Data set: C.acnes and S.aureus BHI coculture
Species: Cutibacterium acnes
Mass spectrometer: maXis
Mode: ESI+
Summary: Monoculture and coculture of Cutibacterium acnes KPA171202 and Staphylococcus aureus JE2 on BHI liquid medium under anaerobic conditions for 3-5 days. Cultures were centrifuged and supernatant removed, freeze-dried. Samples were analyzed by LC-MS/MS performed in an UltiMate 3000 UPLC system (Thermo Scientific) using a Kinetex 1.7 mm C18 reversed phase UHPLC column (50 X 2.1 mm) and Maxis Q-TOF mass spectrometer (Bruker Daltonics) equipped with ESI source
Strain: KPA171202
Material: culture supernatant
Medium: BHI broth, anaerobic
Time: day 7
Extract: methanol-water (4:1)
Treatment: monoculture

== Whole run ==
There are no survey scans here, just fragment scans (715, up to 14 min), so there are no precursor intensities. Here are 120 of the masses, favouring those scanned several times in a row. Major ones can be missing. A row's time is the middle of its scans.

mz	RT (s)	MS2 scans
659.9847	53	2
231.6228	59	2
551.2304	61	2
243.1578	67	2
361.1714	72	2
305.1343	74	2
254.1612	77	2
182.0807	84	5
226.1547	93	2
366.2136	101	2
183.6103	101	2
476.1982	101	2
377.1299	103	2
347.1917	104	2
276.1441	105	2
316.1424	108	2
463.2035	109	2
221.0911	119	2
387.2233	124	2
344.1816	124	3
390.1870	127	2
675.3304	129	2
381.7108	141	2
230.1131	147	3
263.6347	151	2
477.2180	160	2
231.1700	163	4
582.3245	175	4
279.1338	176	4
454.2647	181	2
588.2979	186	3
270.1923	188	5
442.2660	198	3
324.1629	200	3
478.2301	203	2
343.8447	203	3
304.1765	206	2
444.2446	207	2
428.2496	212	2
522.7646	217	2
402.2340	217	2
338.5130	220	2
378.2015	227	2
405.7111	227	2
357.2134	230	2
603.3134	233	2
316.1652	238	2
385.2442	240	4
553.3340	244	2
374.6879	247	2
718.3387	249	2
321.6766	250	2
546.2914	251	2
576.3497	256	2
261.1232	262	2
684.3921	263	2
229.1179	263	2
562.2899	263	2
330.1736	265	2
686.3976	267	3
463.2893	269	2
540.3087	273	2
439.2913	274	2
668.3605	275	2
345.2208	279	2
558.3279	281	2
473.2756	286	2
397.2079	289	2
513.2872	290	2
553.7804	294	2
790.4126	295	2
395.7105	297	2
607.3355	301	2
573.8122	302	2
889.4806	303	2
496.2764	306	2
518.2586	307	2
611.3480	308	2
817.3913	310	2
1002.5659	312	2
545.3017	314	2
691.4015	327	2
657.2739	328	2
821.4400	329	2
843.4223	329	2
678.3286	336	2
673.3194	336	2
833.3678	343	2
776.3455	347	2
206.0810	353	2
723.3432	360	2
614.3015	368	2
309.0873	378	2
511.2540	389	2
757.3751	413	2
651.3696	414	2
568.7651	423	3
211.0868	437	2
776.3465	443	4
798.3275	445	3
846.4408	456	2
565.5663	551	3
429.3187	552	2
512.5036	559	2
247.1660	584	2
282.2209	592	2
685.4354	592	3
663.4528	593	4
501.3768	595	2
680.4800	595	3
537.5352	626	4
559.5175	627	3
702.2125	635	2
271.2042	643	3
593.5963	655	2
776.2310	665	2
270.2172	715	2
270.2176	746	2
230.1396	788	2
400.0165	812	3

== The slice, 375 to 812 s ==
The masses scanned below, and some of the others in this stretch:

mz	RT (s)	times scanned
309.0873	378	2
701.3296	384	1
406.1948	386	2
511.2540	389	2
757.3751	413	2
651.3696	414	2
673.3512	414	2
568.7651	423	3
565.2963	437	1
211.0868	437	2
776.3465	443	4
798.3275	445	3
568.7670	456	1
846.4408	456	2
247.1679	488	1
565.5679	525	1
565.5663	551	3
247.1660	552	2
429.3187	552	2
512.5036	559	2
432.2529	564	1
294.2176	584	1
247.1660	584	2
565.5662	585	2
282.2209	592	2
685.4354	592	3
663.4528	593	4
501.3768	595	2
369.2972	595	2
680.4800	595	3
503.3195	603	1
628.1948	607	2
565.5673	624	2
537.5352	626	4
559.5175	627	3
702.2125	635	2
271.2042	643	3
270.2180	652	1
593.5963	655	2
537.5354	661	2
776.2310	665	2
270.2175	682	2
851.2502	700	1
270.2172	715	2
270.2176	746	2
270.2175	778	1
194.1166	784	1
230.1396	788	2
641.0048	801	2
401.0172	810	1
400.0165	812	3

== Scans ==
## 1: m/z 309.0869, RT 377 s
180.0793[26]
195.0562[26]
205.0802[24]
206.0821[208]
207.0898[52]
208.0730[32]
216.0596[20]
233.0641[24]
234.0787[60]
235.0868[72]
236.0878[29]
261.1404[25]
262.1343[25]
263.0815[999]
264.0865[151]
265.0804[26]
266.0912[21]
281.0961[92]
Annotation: The ion is C17H13N2O4+. A better scan would help confirm this.

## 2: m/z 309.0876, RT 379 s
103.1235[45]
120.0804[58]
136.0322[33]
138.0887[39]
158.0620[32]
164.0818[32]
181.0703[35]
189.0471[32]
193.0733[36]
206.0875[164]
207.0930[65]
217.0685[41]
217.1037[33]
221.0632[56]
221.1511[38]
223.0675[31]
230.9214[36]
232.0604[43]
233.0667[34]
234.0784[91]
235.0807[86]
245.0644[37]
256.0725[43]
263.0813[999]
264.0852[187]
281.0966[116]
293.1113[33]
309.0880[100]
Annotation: Ion C17H13N2O4+, likely [M+H]+ of C17H12N2O4; structure open. A better scan would help confirm this. Estimated probability 0.82.
Ranked candidates for C17H12N2O4 [M+H]+: Flazin, O=C(O)c1cc2c([nH]c3ccccc32)c(-c2ccc(CO)o2)n1, p=48%; O=C1c2ncccc2-c2[nH]c(=O)c3cc(CO)c(CO)cc3c21, p=6%; not listed, p=46%
Peak assignments: 232.0604 = C12H10NO4+ loss of C5H3N; 263.0813 = C16H11N2O2+ loss of CH2O2; 309.0880 = C17H13N2O4+ (precursor)

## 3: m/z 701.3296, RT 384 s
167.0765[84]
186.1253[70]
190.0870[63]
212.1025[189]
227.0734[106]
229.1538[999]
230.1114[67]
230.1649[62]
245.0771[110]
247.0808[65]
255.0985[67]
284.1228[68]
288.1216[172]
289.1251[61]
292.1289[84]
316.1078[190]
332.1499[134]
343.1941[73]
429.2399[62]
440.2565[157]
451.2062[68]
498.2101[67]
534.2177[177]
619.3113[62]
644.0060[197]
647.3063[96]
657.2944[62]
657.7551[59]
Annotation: Ranked ion formulas (unconfirmed): C40H44F3N4O4+ 0.57. The first would be C40H43F3N4O4 as [M+H]+. Assuming C40H44F3N4O4+: fragments: 647.3063 C38H42F3N2O4+, 343.1941 C13H26F3N4O3+, 288.1216 C16H18NO4+, 284.1228 C18H16F2N+, 255.0985 C14H14F3O+, 247.0808 C11H11N4O3+, 229.1538 C11H21N2O3+, 190.0870 C8H13FNO3+.

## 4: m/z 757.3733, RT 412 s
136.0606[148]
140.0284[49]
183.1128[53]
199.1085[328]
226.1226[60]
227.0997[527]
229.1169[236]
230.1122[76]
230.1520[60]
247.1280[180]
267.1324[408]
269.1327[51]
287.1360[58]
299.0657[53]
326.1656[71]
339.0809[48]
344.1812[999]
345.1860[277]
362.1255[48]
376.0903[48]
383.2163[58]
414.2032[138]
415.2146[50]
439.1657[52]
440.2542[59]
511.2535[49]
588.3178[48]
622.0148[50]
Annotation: Ion formula probably C37H53N6O11+. Estimated probability 0.78.
Peak assignments: 183.1128 = C9H15N2O2+; 226.1226 = C15H16NO+; 229.1169 = C10H17N2O4+; 230.1122 = C9H16N3O4+; 230.1520 = C15H20NO+; 267.1324 = C13H19N2O4+; 269.1327 = C9H21N2O7+; 326.1656 = C10H24N5O7+; 376.0903 = C20H14N3O5+; 439.1657 = C15H27N4O11+

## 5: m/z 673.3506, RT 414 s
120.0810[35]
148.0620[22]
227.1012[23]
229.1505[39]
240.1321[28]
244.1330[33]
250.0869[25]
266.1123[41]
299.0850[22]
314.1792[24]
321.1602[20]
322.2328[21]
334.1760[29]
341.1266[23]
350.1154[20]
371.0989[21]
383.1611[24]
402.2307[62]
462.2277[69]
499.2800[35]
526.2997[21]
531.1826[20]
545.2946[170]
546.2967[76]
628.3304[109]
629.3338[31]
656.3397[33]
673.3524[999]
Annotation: Ion C31H50N6NaO9+, likely [M+Na]+ of C31H50N6O9; structure open. A better scan would help confirm this. Estimated probability 0.71.
Peak assignments: 120.0810 = C8H10N+; 148.0620 = C6H6N5+; 229.1505 = C9H22N2NaO3+; 244.1330 = C15H18NO2+; 266.1123 = C12H16N3O4+; 402.2307 = C15H33N5NaO6+; 545.2946 = C28H41N4O7+ loss of C3H9N2NaO2; 628.3304 = C30H47N5NaO8+ loss of CH3NO; 673.3524 = C31H50N6NaO9+ (precursor)

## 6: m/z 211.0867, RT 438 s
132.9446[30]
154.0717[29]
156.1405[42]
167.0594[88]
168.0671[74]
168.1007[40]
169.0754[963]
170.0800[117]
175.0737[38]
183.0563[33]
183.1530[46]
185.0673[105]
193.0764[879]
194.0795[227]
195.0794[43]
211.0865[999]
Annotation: Precursor loses H2O to 193.0764, C2H2O to 169.0754.

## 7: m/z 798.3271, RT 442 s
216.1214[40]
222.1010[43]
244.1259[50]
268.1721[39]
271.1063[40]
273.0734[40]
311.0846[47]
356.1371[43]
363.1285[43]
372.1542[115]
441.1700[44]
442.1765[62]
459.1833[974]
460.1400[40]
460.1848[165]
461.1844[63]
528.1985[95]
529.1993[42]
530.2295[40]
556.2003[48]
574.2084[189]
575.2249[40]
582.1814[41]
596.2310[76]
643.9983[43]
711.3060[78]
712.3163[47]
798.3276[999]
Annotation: Ion C35H49N7NaO13+, likely [M+Na]+ of C35H49N7O13; structure open. Estimated probability 0.88. Likely class: Polypeptides. Another ion of the same compound would help confirm this.
Peak assignments: 222.1010 = C14H12N3+; 244.1259 = C8H19N3NaO4+; 271.1063 = C15H15N2O3+; 582.1814 = C27H28N5O10+; 798.3276 = C35H49N7NaO13+ (precursor)

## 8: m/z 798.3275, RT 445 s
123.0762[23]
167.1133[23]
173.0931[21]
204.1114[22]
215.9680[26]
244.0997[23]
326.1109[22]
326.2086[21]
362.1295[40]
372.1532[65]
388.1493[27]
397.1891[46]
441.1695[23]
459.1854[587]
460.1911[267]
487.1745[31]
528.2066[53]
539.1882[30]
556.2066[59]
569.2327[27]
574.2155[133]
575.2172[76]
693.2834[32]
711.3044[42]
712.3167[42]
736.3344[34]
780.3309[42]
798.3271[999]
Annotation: Ion C35H49N7NaO13+, likely [M+Na]+ of C35H49N7O13; structure open. Another ion of the same compound would help confirm this. Estimated probability 0.89.
Peak assignments: 712.3167 = C35H46N5O11+ loss of H3N2NaO2; 798.3271 = C35H49N7NaO13+ (precursor)

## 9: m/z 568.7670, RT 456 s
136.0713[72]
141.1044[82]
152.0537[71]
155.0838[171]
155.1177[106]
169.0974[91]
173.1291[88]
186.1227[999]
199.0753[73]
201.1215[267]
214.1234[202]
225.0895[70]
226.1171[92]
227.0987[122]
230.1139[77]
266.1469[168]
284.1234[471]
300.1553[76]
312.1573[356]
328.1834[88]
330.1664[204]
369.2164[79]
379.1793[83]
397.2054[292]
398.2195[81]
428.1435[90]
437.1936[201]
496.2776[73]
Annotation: By mass alone: 155.1177 C8H15N2O+.

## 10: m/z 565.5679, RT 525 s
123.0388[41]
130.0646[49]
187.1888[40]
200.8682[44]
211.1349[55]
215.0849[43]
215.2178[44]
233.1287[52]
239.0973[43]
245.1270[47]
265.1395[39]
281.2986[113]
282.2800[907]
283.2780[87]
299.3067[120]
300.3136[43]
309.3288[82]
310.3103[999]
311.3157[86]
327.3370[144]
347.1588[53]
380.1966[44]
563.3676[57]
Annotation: The ion is C36H73N2O2+. A better scan would help confirm this.

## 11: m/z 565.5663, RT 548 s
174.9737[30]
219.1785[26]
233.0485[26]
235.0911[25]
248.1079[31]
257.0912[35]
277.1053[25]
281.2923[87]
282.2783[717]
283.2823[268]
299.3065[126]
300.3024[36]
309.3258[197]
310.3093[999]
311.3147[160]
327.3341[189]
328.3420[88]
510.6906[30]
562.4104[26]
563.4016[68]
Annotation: [M+H]+ of C36H72N2O2; probably N-[2-(hexadecanoylamino)ethyl]octadecanamide, CCCCCCCCCCCCCCCCCC(=O)NCCNC(=O)CCCCCCCCCCCCCCC or a near isomer. A better scan would help confirm this. Estimated probability 0.74.
Peak assignments: 282.2783 = C18H36NO+; 309.3258 = C20H41N2+; 310.3093 = C20H40NO+; 327.3341 = C20H43N2O+

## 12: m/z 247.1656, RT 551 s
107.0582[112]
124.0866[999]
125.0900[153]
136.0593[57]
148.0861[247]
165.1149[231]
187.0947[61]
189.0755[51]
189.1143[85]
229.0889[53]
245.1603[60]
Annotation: Ion formula probably C12H19N6+. A better scan would help confirm this. Estimated probability 0.90.
Peak assignments: 124.0866 = C6H10N3+ loss of C6H9N3; 148.0861 = C8H10N3+ loss of C4H9N3

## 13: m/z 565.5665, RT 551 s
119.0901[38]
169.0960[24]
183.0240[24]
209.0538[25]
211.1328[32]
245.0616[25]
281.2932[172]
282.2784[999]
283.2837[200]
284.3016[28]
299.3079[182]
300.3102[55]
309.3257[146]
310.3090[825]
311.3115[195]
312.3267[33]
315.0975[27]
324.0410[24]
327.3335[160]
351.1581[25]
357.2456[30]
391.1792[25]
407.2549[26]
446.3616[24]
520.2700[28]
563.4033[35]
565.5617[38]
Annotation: [M+H]+ of C36H72N2O2; probably N-[2-(hexadecanoylamino)ethyl]octadecanamide, CCCCCCCCCCCCCCCCCC(=O)NCCNC(=O)CCCCCCCCCCCCCCC or a near isomer. Estimated probability 0.74. Likely class: Fatty Acyls. A better scan would help confirm this.
Peak assignments: 281.2932 = C18H37N2+; 282.2784 = C18H36NO+; 309.3257 = C20H41N2+; 310.3090 = C20H40NO+; 565.5617 = C36H73N2O2+ (precursor)

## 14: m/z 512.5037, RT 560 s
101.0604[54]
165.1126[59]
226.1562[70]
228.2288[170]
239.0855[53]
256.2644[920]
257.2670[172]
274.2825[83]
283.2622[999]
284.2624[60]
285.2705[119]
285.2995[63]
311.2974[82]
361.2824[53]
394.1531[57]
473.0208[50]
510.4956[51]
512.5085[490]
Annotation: The ion is C32H66NO3+. A better scan would help confirm this.

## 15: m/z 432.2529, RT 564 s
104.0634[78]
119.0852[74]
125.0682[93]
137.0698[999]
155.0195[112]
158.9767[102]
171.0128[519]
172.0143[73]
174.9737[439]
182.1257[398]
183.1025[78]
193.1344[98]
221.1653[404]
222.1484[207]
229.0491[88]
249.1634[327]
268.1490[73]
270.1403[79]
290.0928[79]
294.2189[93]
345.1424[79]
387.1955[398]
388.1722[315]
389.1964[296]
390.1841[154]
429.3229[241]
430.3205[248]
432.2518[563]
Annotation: By mass alone: 119.0852 C9H11+.

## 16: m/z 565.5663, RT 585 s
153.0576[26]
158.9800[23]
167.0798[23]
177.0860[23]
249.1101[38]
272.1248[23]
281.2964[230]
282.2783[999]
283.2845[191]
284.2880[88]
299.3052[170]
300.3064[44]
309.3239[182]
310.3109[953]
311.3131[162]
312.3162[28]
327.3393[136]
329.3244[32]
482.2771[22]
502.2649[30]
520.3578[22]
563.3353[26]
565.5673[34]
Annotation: The ion is C36H73N2O2+. A better scan would help confirm this.

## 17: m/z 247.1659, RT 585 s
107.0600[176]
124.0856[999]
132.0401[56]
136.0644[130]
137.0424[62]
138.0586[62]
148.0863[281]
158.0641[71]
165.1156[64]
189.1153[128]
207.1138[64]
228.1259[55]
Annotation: The ion is C12H19N6+. A better scan would help confirm this. Estimated probability 0.93.
Peak assignments: 107.0600 = C6H7N2+ loss of C6H12N4; 124.0856 = C6H10N3+ loss of C6H9N3; 148.0863 = C8H10N3+ loss of C4H9N3

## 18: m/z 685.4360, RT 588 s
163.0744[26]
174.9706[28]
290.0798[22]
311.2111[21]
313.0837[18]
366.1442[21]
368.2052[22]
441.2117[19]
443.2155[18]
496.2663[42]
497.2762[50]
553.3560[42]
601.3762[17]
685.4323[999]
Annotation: Ion formula probably C42H63NaO4P+. Another ion of the same compound would help confirm this.

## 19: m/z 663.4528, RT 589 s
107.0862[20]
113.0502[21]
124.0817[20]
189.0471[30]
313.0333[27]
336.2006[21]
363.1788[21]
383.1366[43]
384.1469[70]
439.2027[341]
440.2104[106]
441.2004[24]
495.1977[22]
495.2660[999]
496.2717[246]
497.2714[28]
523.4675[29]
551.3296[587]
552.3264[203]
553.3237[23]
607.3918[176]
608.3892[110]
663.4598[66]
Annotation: The ion is C42H64O4P+.

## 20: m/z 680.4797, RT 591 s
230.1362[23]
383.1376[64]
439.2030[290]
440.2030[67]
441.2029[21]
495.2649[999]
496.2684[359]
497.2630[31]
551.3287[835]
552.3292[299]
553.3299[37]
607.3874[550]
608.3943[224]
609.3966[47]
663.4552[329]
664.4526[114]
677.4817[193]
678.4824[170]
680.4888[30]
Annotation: Likely Tris(2,4-di-tert-butylphenyl)phosphate, CC(C)(C)c1ccc(OP(=O)(Oc2ccc(C(C)(C)C)cc2C(C)(C)C)Oc2ccc(C(C)(C)C)cc2C(C)(C)C)c(C(C)(C)C)c1 (C42H63O4P, [M+NH4]+).

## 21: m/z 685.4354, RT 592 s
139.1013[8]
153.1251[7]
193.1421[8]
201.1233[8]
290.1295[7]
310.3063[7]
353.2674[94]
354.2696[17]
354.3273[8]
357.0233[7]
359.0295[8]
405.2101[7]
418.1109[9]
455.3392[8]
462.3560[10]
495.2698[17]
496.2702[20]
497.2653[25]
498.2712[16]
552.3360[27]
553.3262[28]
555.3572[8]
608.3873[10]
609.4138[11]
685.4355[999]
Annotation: Elutes with scan 20, and together they fit one molecule, C42H63O4P, as [M+NH4]+ there and [M+Na]+ here. So this ion is probably C42H63NaO4P+.

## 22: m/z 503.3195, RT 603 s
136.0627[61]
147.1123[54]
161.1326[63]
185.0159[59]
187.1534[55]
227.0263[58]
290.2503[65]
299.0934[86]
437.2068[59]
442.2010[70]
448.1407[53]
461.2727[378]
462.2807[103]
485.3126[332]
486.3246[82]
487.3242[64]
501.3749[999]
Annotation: Precursor loses C3H6 to 461.2727. By mass alone: 147.1123 C6H15N2O2+.

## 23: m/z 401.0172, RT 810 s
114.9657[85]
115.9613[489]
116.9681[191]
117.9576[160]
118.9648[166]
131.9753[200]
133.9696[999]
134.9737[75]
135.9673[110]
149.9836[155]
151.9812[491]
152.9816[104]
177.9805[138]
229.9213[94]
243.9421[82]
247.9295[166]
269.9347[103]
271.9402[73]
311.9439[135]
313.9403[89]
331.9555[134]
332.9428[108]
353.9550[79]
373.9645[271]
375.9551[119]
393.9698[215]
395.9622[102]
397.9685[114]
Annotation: Likely inorganic or metal-containing ion. Estimated probability 0.80.

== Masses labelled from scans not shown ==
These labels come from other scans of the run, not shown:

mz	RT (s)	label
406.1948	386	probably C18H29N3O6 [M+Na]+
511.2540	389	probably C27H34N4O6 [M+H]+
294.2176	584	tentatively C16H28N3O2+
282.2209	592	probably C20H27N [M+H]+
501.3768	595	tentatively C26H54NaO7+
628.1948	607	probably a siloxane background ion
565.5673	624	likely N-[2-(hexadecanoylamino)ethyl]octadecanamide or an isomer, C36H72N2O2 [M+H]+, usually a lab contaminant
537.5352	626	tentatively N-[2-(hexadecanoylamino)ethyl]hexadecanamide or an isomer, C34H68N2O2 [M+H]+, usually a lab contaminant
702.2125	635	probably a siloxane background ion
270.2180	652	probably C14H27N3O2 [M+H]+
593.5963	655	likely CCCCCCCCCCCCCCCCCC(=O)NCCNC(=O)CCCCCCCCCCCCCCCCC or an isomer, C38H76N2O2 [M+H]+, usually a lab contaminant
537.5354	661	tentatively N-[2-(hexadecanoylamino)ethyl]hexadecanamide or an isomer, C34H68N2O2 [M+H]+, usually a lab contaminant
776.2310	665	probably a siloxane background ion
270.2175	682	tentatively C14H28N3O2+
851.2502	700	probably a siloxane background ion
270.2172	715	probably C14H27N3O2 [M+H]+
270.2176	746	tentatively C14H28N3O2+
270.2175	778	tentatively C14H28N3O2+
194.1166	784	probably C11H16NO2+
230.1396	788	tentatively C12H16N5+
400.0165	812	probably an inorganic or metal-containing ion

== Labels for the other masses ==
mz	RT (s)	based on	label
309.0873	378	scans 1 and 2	probably C17H12N2O4 [M+H]+
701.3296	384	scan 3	unlabelled
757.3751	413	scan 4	tentatively C37H53N6O11+
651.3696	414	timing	probably [M+H]+ of the molecule that gives 673.3512 (C31H50N6O9)
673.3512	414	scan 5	probably C31H50N6O9 [M+Na]+
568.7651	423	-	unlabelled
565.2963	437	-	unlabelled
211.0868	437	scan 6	unlabelled
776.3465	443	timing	probably [M+H]+ of the molecule that gives 798.3275 (C35H49N7O13)
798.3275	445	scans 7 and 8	probably C35H49N7O13 [M+Na]+
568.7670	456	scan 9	unlabelled
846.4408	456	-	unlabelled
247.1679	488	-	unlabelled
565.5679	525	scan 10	probably C36H73N2O2+
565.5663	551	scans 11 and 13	likely N-[2-(hexadecanoylamino)ethyl]octadecanamide or an isomer, C36H72N2O2 [M+H]+, usually a lab contaminant
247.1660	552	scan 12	tentatively C12H19N6+
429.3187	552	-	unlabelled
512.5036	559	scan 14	probably C32H66NO3+
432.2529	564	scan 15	unlabelled
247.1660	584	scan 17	probably C12H19N6+
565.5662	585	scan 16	probably C36H73N2O2+
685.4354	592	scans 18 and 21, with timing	probably [M+Na]+ of the molecule that gives 680.4800 (likely Tris(2,4-di-tert-butylphenyl)phosphate), usually a lab contaminant
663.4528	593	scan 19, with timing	probably [M+H]+ of the molecule that gives 680.4800 (likely Tris(2,4-di-tert-butylphenyl)phosphate), usually a lab contaminant
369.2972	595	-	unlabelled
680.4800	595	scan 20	likely Tris(2,4-di-tert-butylphenyl)phosphate, C42H63O4P [M+NH4]+, usually a lab contaminant
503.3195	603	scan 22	unlabelled
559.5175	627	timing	probably [M+Na]+ of the molecule that gives 537.5352 (tentatively N-[2-(hexadecanoylamino)ethyl]hexadecanamide or an isomer), usually a lab contaminant
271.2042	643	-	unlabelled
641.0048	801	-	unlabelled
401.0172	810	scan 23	probably an inorganic or metal-containing ion

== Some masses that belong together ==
- At 414 s, 2 masses probably come from one molecule, C31H50N6O9: 673.3512 [M+Na]+ and 651.3696 [M+H]+.
- At 445 s, 2 masses probably come from one molecule, C35H49N7O13: 798.3275 [M+Na]+ and 776.3465 [M+H]+.
- At 595 s, 3 masses probably come from one molecule, likely Tris(2,4-di-tert-butylphenyl)phosphate (C42H63O4P), usually a lab contaminant: 680.4800 [M+NH4]+, 663.4528 [M+H]+ and 685.4354 [M+Na]+.
- At 626 s, 2 masses probably come from one molecule, tentatively N-[2-(hexadecanoylamino)ethyl]hexadecanamide or an isomer (C34H68N2O2), usually a lab contaminant: 537.5352 [M+H]+ and 559.5175 [M+Na]+.